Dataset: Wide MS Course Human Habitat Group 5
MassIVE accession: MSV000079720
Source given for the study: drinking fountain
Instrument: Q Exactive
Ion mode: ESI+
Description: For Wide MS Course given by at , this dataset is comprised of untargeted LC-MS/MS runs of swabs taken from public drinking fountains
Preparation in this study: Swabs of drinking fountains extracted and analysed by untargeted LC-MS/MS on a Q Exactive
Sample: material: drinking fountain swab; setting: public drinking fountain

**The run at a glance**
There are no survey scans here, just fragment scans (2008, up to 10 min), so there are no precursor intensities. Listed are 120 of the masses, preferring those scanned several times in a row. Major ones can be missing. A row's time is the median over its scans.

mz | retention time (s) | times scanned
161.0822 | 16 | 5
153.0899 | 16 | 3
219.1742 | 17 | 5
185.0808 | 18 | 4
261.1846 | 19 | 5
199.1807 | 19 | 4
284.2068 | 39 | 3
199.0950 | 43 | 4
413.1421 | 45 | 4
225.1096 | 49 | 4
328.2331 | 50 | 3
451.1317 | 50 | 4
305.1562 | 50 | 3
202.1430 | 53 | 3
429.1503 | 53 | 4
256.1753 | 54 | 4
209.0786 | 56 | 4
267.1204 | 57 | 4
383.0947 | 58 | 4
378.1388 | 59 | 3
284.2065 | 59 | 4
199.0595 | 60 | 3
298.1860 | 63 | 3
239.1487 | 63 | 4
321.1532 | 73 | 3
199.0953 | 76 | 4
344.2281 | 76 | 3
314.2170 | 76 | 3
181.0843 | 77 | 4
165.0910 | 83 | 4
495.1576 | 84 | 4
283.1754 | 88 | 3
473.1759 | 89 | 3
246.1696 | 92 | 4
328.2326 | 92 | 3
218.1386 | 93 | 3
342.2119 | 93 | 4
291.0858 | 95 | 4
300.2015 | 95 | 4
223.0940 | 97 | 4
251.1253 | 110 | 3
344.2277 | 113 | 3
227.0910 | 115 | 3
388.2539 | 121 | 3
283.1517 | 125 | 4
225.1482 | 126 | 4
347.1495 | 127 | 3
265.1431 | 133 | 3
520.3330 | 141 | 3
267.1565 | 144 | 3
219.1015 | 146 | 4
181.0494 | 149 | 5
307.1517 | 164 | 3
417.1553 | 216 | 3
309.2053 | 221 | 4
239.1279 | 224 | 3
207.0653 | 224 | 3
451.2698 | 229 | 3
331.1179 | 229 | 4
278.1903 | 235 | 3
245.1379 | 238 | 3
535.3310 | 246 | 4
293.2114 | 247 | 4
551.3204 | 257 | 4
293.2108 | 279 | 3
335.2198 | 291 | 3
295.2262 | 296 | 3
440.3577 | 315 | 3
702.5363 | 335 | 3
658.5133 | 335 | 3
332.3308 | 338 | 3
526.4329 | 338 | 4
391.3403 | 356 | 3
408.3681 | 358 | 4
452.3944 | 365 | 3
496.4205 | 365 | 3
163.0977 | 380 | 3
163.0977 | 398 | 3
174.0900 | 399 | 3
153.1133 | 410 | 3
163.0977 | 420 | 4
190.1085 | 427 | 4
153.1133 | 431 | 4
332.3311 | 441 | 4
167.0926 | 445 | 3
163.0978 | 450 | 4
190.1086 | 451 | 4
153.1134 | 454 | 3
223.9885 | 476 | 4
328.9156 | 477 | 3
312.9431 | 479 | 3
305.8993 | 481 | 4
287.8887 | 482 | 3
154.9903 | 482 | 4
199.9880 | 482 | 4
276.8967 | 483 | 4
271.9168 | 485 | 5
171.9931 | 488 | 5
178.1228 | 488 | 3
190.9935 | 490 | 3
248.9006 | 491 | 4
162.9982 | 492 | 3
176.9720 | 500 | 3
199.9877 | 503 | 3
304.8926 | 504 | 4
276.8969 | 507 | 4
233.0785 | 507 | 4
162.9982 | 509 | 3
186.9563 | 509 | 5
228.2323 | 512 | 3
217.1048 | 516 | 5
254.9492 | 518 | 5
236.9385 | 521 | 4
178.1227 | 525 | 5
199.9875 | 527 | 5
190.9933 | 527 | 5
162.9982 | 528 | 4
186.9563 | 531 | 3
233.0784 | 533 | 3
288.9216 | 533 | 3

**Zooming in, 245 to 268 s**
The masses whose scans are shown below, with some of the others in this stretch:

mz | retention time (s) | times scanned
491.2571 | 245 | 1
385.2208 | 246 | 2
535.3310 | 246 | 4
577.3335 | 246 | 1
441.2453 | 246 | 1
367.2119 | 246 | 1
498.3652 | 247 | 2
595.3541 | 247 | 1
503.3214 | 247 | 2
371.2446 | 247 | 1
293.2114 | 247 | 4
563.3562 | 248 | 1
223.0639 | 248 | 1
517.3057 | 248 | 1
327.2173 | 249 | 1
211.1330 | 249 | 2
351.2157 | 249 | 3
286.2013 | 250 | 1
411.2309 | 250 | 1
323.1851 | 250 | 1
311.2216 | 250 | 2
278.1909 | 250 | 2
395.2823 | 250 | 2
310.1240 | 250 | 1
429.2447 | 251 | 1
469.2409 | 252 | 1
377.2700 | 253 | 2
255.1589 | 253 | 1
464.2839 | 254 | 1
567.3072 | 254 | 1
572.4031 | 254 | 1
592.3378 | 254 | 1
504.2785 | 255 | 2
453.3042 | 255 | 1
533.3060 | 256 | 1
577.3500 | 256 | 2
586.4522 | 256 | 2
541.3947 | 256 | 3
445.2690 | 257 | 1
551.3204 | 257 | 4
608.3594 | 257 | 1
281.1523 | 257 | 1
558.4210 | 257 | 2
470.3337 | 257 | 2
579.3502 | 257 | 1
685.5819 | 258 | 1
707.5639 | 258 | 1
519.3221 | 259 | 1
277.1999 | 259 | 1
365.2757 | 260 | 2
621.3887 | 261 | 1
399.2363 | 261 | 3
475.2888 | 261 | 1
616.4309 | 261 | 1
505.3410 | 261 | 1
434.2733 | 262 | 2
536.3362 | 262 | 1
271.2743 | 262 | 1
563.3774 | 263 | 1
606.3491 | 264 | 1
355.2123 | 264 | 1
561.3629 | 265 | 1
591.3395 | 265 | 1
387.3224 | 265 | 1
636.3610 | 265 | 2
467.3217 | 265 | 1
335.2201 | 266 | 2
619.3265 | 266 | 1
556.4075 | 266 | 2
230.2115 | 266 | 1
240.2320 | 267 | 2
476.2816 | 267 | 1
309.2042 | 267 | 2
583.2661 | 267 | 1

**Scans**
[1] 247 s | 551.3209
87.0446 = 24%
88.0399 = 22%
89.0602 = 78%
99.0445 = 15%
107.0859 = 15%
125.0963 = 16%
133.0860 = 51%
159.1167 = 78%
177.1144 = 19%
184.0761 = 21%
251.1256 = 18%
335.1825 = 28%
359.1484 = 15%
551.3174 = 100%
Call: By mass alone: 159.1167 C12H15+, 125.0963 C8H13O+, 107.0859 C8H11+, 99.0445 C5H7O2+, 89.0602 C4H9O2+, 88.0399 C3H6NO2+, 87.0446 C4H7O2+.

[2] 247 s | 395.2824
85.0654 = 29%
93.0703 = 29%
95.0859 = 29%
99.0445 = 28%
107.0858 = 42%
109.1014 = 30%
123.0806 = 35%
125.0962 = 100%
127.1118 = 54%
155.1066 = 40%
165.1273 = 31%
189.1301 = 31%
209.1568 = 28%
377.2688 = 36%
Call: Tentative formulas, best first: C20H43O5S+ 0.16. By mass alone: 127.1118 C8H15O+, 125.0962 C8H13O+, 123.0806 C8H11O+, 109.1014 C8H13+, 107.0858 C8H11+, 99.0445 C5H7O2+, 95.0859 C7H11+, 93.0703 C7H9+, 85.0654 C5H9O+.

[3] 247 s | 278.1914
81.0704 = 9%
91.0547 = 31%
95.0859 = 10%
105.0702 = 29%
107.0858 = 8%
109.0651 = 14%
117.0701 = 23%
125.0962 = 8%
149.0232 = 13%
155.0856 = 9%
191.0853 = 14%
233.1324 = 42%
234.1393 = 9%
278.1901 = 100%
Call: Ion formula probably C20H24N+. Estimated probability 0.87.
Peak formulas, by exact mass: 81.0704 C6H9+; 91.0547 C7H7+; 95.0859 C7H11+; 105.0702 C8H9+; 107.0858 C8H11+; 117.0701 C9H9+; 155.0856 C12H11+; 191.0853 C15H11+ loss of C5H13N; 233.1324 C18H17+ loss of C2H7N; 234.1393 C18H18+•; 278.1901 C20H24N+ (precursor)

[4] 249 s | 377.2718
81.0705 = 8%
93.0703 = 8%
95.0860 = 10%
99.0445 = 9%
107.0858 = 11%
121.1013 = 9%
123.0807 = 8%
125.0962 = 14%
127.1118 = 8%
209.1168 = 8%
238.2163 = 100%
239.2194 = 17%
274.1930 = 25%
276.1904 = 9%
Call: By mass alone: 127.1118 C8H15O+, 125.0962 C8H13O+, 123.0807 C8H11O+, 121.1013 C9H13+, 107.0858 C8H11+, 99.0445 C5H7O2+, 95.0860 C7H11+, 93.0703 C7H9+, 81.0705 C6H9+.

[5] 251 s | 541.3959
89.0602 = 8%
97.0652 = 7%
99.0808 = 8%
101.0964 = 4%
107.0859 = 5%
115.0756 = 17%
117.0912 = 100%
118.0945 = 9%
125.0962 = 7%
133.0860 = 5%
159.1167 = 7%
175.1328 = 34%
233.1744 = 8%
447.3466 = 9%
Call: Tentatively PPG (9), CC(O)COC(C)COC(C)COC(C)COC(C)COC(C)COC(C)COC(C)COC(C)CO (C27H56O10, [M+H]+). Estimated probability 0.64.
Peak formulas, by exact mass: 89.0602 C4H9O2+; 97.0652 C6H9O+; 99.0808 C6H11O+; 101.0964 C6H13O+; 107.0859 C8H11+; 115.0756 C6H11O2+; 117.0912 C6H13O2+; 125.0962 C8H13O+; 159.1167 C12H15+; 175.1328 C9H19O3+; 233.1744 C12H25O4+
Chance of each structure for C27H56O10 [M+H]+: PPG (9), CC(O)COC(C)COC(C)COC(C)COC(C)COC(C)COC(C)COC(C)COC(C)CO: 64%; something else: 36%

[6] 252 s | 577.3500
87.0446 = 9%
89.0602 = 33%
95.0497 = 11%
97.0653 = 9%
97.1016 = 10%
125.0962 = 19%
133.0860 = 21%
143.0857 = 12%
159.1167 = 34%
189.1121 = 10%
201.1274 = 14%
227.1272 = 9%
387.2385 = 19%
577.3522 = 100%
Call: By mass alone: 159.1167 C12H15+, 143.0857 C11H11+, 125.0962 C8H13O+, 97.1016 C7H13+, 97.0653 C6H9O+, 95.0497 C6H7O+, 89.0602 C4H9O2+, 87.0446 C4H7O2+.

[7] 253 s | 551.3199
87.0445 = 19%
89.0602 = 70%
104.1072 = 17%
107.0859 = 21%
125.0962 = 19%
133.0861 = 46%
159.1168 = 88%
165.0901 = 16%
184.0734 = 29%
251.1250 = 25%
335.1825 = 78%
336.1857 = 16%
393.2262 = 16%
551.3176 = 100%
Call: By mass alone: 159.1168 C12H15+, 125.0962 C8H13O+, 107.0859 C8H11+, 104.1072 C5H14NO+, 89.0602 C4H9O2+, 87.0445 C4H7O2+.

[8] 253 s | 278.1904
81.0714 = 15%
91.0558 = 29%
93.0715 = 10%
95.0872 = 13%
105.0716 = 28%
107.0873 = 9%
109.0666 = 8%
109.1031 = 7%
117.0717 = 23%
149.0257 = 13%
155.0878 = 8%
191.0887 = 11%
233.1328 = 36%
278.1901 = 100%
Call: Ion formula C20H24N+; adduct and structure open. This scan alone may not settle the call.

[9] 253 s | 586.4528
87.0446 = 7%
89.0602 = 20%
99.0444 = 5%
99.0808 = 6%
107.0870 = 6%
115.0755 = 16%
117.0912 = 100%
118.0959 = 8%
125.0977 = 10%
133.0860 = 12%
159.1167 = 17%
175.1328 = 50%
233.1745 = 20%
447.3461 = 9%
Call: Ion formula probably C29H64NO10+. This spectrum alone may not be enough to confirm it. Estimated probability 0.51.
Peak formulas, by exact mass: 87.0446 C4H7O2+; 89.0602 C4H9O2+; 99.0444 C5H7O2+; 99.0808 C6H11O+; 115.0755 C6H11O2+; 117.0912 C6H13O2+; 159.1167 C12H15+; 175.1328 C9H19O3+; 233.1745 C12H25O4+

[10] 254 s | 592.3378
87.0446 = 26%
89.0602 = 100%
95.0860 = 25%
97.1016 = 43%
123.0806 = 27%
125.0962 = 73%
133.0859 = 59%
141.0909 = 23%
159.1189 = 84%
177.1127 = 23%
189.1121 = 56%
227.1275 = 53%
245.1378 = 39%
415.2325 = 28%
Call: By mass alone: 125.0962 C8H13O+, 123.0806 C8H11O+, 97.1016 C7H13+, 95.0860 C7H11+, 89.0602 C4H9O2+, 87.0446 C4H7O2+.

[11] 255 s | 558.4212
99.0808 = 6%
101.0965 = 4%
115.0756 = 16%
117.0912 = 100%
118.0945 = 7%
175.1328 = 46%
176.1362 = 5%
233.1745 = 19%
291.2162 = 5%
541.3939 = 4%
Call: Appears at about the same time as scan 5, and the two masses fit one molecule, C27H56O10, as [M+H]+ there and [M+NH4]+ here. Tentatively PPG (9), CC(O)COC(C)COC(C)COC(C)COC(C)COC(C)COC(C)COC(C)COC(C)CO (C27H56O10, [M+NH4]+). Estimated probability 0.67. Class: Organooxygen compounds.
Peak formulas, by exact mass: 99.0808 C6H11O+; 101.0965 C6H13O+; 115.0756 C6H11O2+; 117.0912 C6H13O2+; 175.1328 C9H19O3+; 233.1745 C12H25O4+; 291.2162 C15H31O5+
Chance of each structure for C27H56O10 [M+NH4]+: PPG (9), CC(O)COC(C)COC(C)COC(C)COC(C)COC(C)COC(C)COC(C)COC(C)CO: 67%; something else: 33%

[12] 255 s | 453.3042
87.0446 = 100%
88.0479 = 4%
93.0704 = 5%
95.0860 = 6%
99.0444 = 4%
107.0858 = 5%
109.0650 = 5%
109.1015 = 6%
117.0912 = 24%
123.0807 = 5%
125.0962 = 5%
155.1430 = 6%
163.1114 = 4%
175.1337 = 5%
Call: Likely formula C22H44O9 ([M+H]+, ion C22H45O9+). Estimated probability 0.76.
Peak formulas, by exact mass: 87.0446 C4H7O2+; 93.0704 C7H9+; 95.0860 C7H11+; 99.0444 C5H7O2+; 107.0858 C8H11+; 109.0650 C7H9O+; 109.1015 C8H13+; 117.0912 C6H13O2+; 123.0807 C8H11O+; 125.0962 C8H13O+; 155.1430 C10H19O+; 175.1337 C9H19O3+

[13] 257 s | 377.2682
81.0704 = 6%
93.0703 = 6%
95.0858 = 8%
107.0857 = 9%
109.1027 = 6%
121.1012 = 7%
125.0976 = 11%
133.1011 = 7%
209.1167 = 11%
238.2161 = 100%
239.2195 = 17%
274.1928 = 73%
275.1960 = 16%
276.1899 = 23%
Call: Ion formula probably C23H37O4+. This scan alone may not settle the call.

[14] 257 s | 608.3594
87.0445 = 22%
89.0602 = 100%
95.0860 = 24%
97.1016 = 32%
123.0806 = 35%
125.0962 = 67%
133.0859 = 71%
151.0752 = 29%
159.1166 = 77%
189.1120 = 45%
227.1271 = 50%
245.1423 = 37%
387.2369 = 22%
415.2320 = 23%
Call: Tentative formulas, best first: C33H54NO7S+ 0.26. By mass alone: 159.1166 C12H15+, 125.0962 C8H13O+, 123.0806 C8H11O+, 97.1016 C7H13+, 95.0860 C7H11+, 89.0602 C4H9O2+, 87.0445 C4H7O2+.

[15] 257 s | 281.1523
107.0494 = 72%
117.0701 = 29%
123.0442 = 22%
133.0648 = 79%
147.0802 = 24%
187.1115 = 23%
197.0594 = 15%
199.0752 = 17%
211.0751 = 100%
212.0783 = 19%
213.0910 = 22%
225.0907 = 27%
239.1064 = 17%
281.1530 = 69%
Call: Likely formula C19H20O2 ([M+H]+, ion C19H21O2+). Estimated probability 0.85.
Peak formulas, by exact mass: 107.0494 C7H7O+; 117.0701 C9H9+; 123.0442 C7H7O2+; 133.0648 C9H9O+; 147.0802 C10H11O+; 187.1115 C13H15O+ loss of C6H6O; 197.0594 C13H9O2+ loss of C6H12; 199.0752 C13H11O2+ loss of C6H10; 211.0751 C14H11O2+ loss of C5H10; 213.0910 C14H13O2+ loss of C5H8; 225.0907 C15H13O2+ loss of C4H8; 239.1064 C16H15O2+ loss of C3H6; 281.1530 C19H21O2+ (precursor)
Chance of each structure for C19H20O2 [M+H]+: Oc1ccc2cc1Oc1ccc(cc1)CCCC=CCC2: 46%; something else: 54%

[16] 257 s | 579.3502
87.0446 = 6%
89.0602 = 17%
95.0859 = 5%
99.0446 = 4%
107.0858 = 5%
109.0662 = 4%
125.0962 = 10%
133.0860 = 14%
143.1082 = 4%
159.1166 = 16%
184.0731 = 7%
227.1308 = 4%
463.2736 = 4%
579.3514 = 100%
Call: Elutes with scan 5, and the two masses fit one molecule, C27H56O10, as [M+H]+ there and [M+K]+ here. Going by this scan only: By mass alone: 159.1166 C12H15+, 125.0962 C8H13O+, 107.0858 C8H11+, 99.0446 C5H7O2+, 95.0859 C7H11+, 89.0602 C4H9O2+, 87.0446 C4H7O2+.

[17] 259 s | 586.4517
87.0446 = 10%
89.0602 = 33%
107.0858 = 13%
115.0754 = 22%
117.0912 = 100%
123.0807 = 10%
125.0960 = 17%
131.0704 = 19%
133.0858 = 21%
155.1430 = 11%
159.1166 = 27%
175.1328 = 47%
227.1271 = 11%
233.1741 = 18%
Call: Ion formula probably C29H64NO10+. This spectrum alone may not be enough to confirm it. Estimated probability 0.66.
Peak formulas, by exact mass: 87.0446 C4H7O2+; 89.0602 C4H9O2+; 107.0858 C8H11+; 115.0754 C6H11O2+; 117.0912 C6H13O2+; 123.0807 C8H11O+; 125.0960 C8H13O+; 131.0704 C6H11O3+; 155.1430 C10H19O+; 159.1166 C12H15+; 175.1328 C9H19O3+; 227.1271 C12H19O4+; 233.1741 C12H25O4+

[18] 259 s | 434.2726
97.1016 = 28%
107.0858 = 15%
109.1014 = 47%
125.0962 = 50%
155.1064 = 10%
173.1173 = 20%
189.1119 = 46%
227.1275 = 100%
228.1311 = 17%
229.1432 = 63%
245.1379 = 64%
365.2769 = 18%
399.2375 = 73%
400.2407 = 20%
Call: Likely formula C21H36O8 ([M+NH4]+, ion C21H40NO8+). Estimated probability 0.99.
Peak formulas, by exact mass: 97.1016 C7H13+; 107.0858 C8H11+; 109.1014 C8H13+; 125.0962 C8H13O+; 155.1064 C9H15O2+; 173.1173 C9H17O3+; 189.1119 C9H17O4+; 227.1275 C12H19O4+; 229.1432 C12H21O4+; 245.1379 C12H21O5+; 399.2375 C21H35O7+ loss of H2O + NH3

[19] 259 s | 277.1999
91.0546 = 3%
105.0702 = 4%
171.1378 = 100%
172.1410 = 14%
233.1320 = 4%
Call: [M+H]+ of C14H28O5; a weak lead is 2-[2-(2-hydroxyethoxy)ethoxy]ethyl octanoate, CCCCCCCC(=O)OCCOCCOCCO or something close to it. Estimated probability 0.51.
Peak formulas, by exact mass: 171.1378 C10H19O2+
Chance of each structure for C14H28O5 [M+H]+: 2-[2-(2-hydroxyethoxy)ethoxy]ethyl octanoate, CCCCCCCC(=O)OCCOCCOCCO: 41%; 2-[2-(2-hydroxyethoxy)ethoxy]ethyl 2-ethylhexanoate, CCCCC(CC)C(=O)OCCOCCOCCO: 4%; something else: 55%

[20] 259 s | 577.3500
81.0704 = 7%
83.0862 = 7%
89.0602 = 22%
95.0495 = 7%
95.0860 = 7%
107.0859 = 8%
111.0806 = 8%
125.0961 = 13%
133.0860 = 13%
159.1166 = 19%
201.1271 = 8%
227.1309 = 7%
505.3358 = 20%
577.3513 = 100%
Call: By mass alone: 159.1166 C12H15+, 111.0806 C7H11O+, 107.0859 C8H11+, 95.0860 C7H11+, 95.0495 C6H7O+, 89.0602 C4H9O2+, 83.0862 C6H11+, 81.0704 C6H9+.

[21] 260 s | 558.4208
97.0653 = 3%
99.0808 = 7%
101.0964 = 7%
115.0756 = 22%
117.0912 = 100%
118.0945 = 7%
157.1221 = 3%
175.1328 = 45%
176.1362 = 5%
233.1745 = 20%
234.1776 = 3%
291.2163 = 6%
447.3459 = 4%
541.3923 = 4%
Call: Appears at about the same time as scan 5, and together they fit one molecule, C27H56O10, as [M+H]+ there and [M+NH4]+ here. Tentatively PPG (9), CC(O)COC(C)COC(C)COC(C)COC(C)COC(C)COC(C)COC(C)COC(C)CO (C27H56O10, [M+NH4]+). Estimated probability 0.66.
Peak formulas, by exact mass: 99.0808 C6H11O+; 101.0964 C6H13O+; 115.0756 C6H11O2+; 117.0912 C6H13O2+; 175.1328 C9H19O3+; 233.1745 C12H25O4+; 291.2163 C15H31O5+; 541.3923 C27H57O10+ loss of NH3
Chance of each structure for C27H56O10 [M+NH4]+: PPG (9), CC(O)COC(C)COC(C)COC(C)COC(C)COC(C)COC(C)COC(C)COC(C)CO: 66%; something else: 34%

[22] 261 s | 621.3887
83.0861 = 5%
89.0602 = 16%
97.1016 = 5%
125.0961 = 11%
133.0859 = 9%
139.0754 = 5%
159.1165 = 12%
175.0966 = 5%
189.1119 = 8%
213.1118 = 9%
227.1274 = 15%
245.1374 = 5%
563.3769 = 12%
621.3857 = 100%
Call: By mass alone: 159.1165 C12H15+, 125.0961 C8H13O+, 97.1016 C7H13+, 89.0602 C4H9O2+, 83.0861 C6H11+.

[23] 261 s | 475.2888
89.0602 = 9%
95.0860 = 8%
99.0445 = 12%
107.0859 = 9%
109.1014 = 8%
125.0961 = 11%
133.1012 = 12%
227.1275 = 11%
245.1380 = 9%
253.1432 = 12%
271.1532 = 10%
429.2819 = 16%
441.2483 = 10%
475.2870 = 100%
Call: By mass alone: 125.0961 C8H13O+, 109.1014 C8H13+, 107.0859 C8H11+, 99.0445 C5H7O2+, 95.0860 C7H11+, 89.0602 C4H9O2+.

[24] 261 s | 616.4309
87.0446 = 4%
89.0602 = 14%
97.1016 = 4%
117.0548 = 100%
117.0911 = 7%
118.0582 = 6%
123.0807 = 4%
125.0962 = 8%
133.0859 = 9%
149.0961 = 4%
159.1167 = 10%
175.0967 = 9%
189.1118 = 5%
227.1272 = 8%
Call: Tentative formulas, best first: C35H58N3O6+ 0.19. By mass alone: 159.1167 C12H15+, 125.0962 C8H13O+, 117.0911 C6H13O2+, 117.0548 C5H9O3+, 89.0602 C4H9O2+.

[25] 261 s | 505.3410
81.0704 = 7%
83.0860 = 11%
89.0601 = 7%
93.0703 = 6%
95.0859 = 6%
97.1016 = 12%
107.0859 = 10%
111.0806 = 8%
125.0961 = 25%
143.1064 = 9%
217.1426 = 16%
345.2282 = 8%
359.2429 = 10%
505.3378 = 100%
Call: By mass alone: 125.0961 C8H13O+, 111.0806 C7H11O+, 107.0859 C8H11+, 97.1016 C7H13+, 95.0859 C7H11+, 93.0703 C7H9+, 89.0601 C4H9O2+, 83.0860 C6H11+, 81.0704 C6H9+.

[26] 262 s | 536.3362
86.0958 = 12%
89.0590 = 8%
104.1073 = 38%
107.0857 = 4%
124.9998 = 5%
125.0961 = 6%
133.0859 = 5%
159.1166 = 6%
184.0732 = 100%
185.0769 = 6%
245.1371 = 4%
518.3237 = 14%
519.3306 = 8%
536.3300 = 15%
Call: A weak lead: LPC 18:2;O, C26H50NO8P, [M+H]+. Estimated probability 0.80.
Peak formulas, by exact mass: 86.0958 C5H12N+; 89.0590 C4H9O2+; 104.1073 C5H14NO+; 107.0857 C8H11+; 124.9998 C2H6O4P+; 125.0961 C8H13O+; 159.1166 C12H15+; 184.0732 C5H15NO4P+; 518.3237 C26H49NO7P+ loss of H2O; 536.3300 C26H51NO8P+ (precursor)

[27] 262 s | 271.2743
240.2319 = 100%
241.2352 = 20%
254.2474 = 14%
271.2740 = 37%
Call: [M+H]+ of C16H34N2O; a weak lead is N-[3-(methylamino)propyl]dodecanamide, CCCCCCCCCCCC(=O)NCCCNC or something close to it. Estimated probability 0.66.
Peak formulas, by exact mass: 240.2319 C15H30NO+ loss of CH5N; 254.2474 C16H32NO+ loss of NH3; 271.2740 C16H35N2O+ (precursor)

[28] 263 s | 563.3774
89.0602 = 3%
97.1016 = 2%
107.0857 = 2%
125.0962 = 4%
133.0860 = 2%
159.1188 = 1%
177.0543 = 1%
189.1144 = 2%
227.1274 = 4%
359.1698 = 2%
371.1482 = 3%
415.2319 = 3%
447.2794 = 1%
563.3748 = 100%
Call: Tentatively PPG (9), CC(O)COC(C)COC(C)COC(C)COC(C)COC(C)COC(C)COC(C)COC(C)CO (C27H56O10, [M+Na]+). This ion alone may not settle the call. Estimated probability 0.59.
Peak formulas, by exact mass: 89.0602 C4H9O2+; 97.1016 C7H13+; 107.0857 C8H11+; 125.0962 C8H13O+; 177.0543 C10H9O3+; 227.1274 C12H19O4+; 563.3748 C27H56NaO10+ (precursor)

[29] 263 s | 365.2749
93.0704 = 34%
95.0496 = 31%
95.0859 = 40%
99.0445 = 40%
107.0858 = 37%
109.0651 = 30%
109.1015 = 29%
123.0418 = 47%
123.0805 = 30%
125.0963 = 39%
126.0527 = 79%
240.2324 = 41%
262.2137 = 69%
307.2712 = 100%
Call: By mass alone: 125.0963 C8H13O+, 123.0805 C8H11O+, 109.1015 C8H13+, 109.0651 C7H9O+, 107.0858 C8H11+, 99.0445 C5H7O2+, 95.0859 C7H11+, 95.0496 C6H7O+, 93.0704 C7H9+.

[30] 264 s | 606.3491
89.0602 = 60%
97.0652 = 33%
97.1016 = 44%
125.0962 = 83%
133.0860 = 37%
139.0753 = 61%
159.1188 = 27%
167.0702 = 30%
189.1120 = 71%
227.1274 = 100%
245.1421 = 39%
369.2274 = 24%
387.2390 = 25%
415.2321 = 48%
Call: Ion formula probably C29H52NO12+. Estimated probability 0.81.
Peak formulas, by exact mass: 89.0602 C4H9O2+; 97.0652 C6H9O+; 97.1016 C7H13+; 125.0962 C8H13O+; 139.0753 C8H11O2+; 167.0702 C9H11O3+; 189.1120 C9H17O4+; 227.1274 C12H19O4+; 245.1421 C15H19NO2+•; 369.2274 C20H33O6+; 387.2390 C20H35O7+; 415.2321 C21H35O8+

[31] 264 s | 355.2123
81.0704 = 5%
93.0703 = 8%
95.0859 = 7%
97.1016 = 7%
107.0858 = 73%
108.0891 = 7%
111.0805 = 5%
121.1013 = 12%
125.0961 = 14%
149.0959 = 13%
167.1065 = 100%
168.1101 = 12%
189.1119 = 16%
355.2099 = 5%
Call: Likely formula C19H30O6 ([M+H]+, ion C19H31O6+). Estimated probability 0.87.
Peak formulas, by exact mass: 81.0704 C6H9+; 93.0703 C7H9+; 95.0859 C7H11+; 97.1016 C7H13+; 107.0858 C8H11+; 111.0805 C7H11O+; 121.1013 C9H13+; 125.0961 C8H13O+; 149.0959 C10H13O+; 167.1065 C10H15O2+; 189.1119 C9H17O4+; 355.2099 C19H31O6+ (precursor)

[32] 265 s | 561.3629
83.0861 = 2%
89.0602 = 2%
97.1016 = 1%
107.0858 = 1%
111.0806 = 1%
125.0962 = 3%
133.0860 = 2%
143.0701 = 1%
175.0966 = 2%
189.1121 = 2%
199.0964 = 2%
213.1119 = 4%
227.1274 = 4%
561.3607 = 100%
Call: Ion formula probably C27H54NaO10+. This ion alone may not settle the call. Estimated probability 0.74.
Peak formulas, by exact mass: 83.0861 C6H11+; 89.0602 C4H9O2+; 97.1016 C7H13+; 107.0858 C8H11+; 111.0806 C7H11O+; 125.0962 C8H13O+; 143.0701 C7H11O3+; 175.0966 C8H15O4+; 189.1121 C9H17O4+; 199.0964 C10H15O4+; 213.1119 C11H17O4+; 227.1274 C12H19O4+; 561.3607 C27H54NaO10+ (precursor)

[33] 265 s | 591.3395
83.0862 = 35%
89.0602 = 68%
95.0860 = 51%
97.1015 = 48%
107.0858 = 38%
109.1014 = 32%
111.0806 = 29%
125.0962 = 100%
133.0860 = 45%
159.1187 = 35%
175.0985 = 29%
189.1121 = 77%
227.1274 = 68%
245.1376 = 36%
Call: Tentative formulas, best first: C30H47N4O8+ 0.15. By mass alone: 125.0962 C8H13O+, 111.0806 C7H11O+, 109.1014 C8H13+, 107.0858 C8H11+, 97.1015 C7H13+, 95.0860 C7H11+, 89.0602 C4H9O2+, 83.0862 C6H11+.

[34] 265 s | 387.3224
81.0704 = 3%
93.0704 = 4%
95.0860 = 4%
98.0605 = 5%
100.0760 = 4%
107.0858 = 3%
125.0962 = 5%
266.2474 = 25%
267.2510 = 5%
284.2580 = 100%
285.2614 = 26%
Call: Likely formula C21H42N2O4 ([M+H]+, ion C21H43N2O4+). Estimated probability 0.80.
Peak formulas, by exact mass: 98.0605 C5H8NO+; 100.0760 C5H10NO+; 125.0962 C8H13O+; 266.2474 C17H32NO+; 284.2580 C17H34NO2+
Chance of each structure for C21H42N2O4 [M+H]+: CCCCCCCCCCCC(O)CC(=O)NCCC[N+](C)(C)CC(=O)[O-] (in silico): 7%; C[N+](C)(CCCNC(=O)CCCCCCCCCCCCCO)CC(=O)[O-] (in silico): 3%; something else: 90%

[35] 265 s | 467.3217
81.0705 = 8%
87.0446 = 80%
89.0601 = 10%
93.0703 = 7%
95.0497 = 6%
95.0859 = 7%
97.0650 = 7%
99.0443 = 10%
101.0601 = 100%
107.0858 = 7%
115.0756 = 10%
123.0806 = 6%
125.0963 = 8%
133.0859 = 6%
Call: Tentative formulas, best first: C23H47O9+ 0.80. Top candidate: [M+H]+ of C23H46O9. Assuming C23H47O9+: peaks explained: 125.0963 C8H13O+, 123.0806 C8H11O+, 115.0756 C6H11O2+, 107.0858 C8H11+, 101.0601 C5H9O2+, 99.0443 C5H7O2+, 97.0650 C6H9O+, 95.0859 C7H11+, 95.0497 C6H7O+, 93.0703 C7H9+, 89.0601 C4H9O2+, 87.0446 C4H7O2+, 81.0705 C6H9+.

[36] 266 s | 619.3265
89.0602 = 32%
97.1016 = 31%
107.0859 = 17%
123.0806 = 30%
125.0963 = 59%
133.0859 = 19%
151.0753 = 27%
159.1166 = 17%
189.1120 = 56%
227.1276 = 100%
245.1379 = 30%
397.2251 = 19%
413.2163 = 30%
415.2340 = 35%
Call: Tentative formulas, best first: C37H47O8+ 0.65. Top candidate: [M+H]+ of C37H46O8. Assuming C37H47O8+: fragments: 415.2340 C21H35O8+, 413.2163 C21H33O8+, 245.1379 C12H21O5+, 227.1276 C12H19O4+, 189.1120 C9H17O4+, 159.1166 C12H15+, 151.0753 C9H11O2+, 125.0963 C8H13O+, 123.0806 C8H11O+, 107.0859 C8H11+, 97.1016 C7H13+.

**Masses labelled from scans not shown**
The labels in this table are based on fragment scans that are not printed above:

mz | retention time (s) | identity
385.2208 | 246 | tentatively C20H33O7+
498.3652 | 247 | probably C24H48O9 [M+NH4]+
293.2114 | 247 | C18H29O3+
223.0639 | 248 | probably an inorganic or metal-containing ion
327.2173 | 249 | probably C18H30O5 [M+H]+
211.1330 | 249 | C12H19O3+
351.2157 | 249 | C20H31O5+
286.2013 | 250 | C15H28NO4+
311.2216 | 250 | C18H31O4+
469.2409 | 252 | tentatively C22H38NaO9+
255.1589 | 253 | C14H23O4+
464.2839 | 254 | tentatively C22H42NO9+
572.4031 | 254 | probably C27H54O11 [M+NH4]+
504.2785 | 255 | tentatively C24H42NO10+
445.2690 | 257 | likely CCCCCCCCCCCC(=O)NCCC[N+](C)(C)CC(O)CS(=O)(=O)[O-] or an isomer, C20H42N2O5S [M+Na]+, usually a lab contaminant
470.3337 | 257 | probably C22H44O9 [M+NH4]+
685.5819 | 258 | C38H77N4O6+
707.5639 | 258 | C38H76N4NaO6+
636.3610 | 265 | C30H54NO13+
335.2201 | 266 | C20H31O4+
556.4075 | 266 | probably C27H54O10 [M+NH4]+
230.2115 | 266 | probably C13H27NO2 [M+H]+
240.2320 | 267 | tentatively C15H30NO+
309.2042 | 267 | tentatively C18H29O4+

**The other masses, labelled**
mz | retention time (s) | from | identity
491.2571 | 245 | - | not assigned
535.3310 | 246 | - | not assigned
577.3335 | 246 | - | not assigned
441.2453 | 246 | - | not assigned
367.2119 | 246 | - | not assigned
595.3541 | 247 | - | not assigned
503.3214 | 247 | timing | probably [M+Na]+ of the molecule that gives 498.3652 (C24H48O9)
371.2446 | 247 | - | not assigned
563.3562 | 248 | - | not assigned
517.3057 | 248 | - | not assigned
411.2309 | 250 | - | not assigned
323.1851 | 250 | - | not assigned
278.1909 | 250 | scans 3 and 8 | tentatively C20H24N+
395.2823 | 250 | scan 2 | not assigned
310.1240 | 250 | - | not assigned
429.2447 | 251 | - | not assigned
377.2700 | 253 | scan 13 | tentatively C23H37O4+
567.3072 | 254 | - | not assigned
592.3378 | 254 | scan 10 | not assigned
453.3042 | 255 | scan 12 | probably C22H44O9 [M+H]+
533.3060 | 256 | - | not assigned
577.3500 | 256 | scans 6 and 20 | not assigned
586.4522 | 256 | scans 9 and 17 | tentatively C29H64NO10+
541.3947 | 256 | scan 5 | tentatively PPG (9), C27H56O10 [M+H]+, usually a lab contaminant
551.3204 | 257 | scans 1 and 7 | not assigned
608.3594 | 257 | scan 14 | not assigned
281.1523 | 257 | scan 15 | probably C19H20O2 [M+H]+
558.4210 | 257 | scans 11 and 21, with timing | probably [M+NH4]+ of the molecule that gives 541.3947 (tentatively PPG (9)), usually a lab contaminant
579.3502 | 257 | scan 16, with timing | probably [M+K]+ of the molecule that gives 541.3947 (tentatively PPG (9)), usually a lab contaminant
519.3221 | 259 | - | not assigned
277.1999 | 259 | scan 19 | tentatively 2-[2-(2-hydroxyethoxy)ethoxy]ethyl octanoate or an isomer, C14H28O5 [M+H]+, usually a lab contaminant
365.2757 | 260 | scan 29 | not assigned
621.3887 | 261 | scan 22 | not assigned
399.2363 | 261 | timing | probably [M+H-H2O]+ of the molecule that gives 434.2733 (C21H36O8)
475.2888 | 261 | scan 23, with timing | probably [M+Na]+ of the molecule that gives 470.3337 (C22H44O9)
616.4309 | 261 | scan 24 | not assigned
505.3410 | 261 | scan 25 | not assigned
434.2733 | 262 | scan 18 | probably C21H36O8 [M+NH4]+
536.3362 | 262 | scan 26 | tentatively LPC 18:2;O, C26H50NO8P [M+H]+
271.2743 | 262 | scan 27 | tentatively N-[3-(methylamino)propyl]dodecanamide or an isomer, C16H34N2O [M+H]+, usually a lab contaminant
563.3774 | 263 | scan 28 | tentatively PPG (9), C27H56O10 [M+Na]+, usually a lab contaminant
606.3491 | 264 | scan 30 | tentatively C29H52NO12+
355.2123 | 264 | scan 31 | probably C19H30O6 [M+H]+
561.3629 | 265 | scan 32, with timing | probably [M+Na]+ of the molecule that gives 556.4075 (C27H54O10)
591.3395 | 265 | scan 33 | not assigned
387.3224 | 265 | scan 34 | probably C21H42N2O4 [M+H]+
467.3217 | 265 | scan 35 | not assigned
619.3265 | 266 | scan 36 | not assigned
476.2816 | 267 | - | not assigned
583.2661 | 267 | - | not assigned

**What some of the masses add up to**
- At 247 s, 2 masses probably come from one molecule, C24H48O9: 498.3652 [M+NH4]+ and 503.3214 [M+Na]+.
- At 256 s, 3 masses probably come from one molecule, tentatively PPG (9) (C27H56O10), usually a lab contaminant: 541.3947 [M+H]+, 558.4210 [M+NH4]+ and 579.3502 [M+K]+.
- At 257 s, 2 masses probably come from one molecule, C22H44O9: 470.3337 [M+NH4]+ and 475.2888 [M+Na]+.
- At 262 s, 2 masses probably come from one molecule, C21H36O8: 434.2733 [M+NH4]+ and 399.2363 [M+H-H2O]+.
- At 266 s, 2 masses probably come from one molecule, C27H54O10: 556.4075 [M+NH4]+ and 561.3629 [M+Na]+.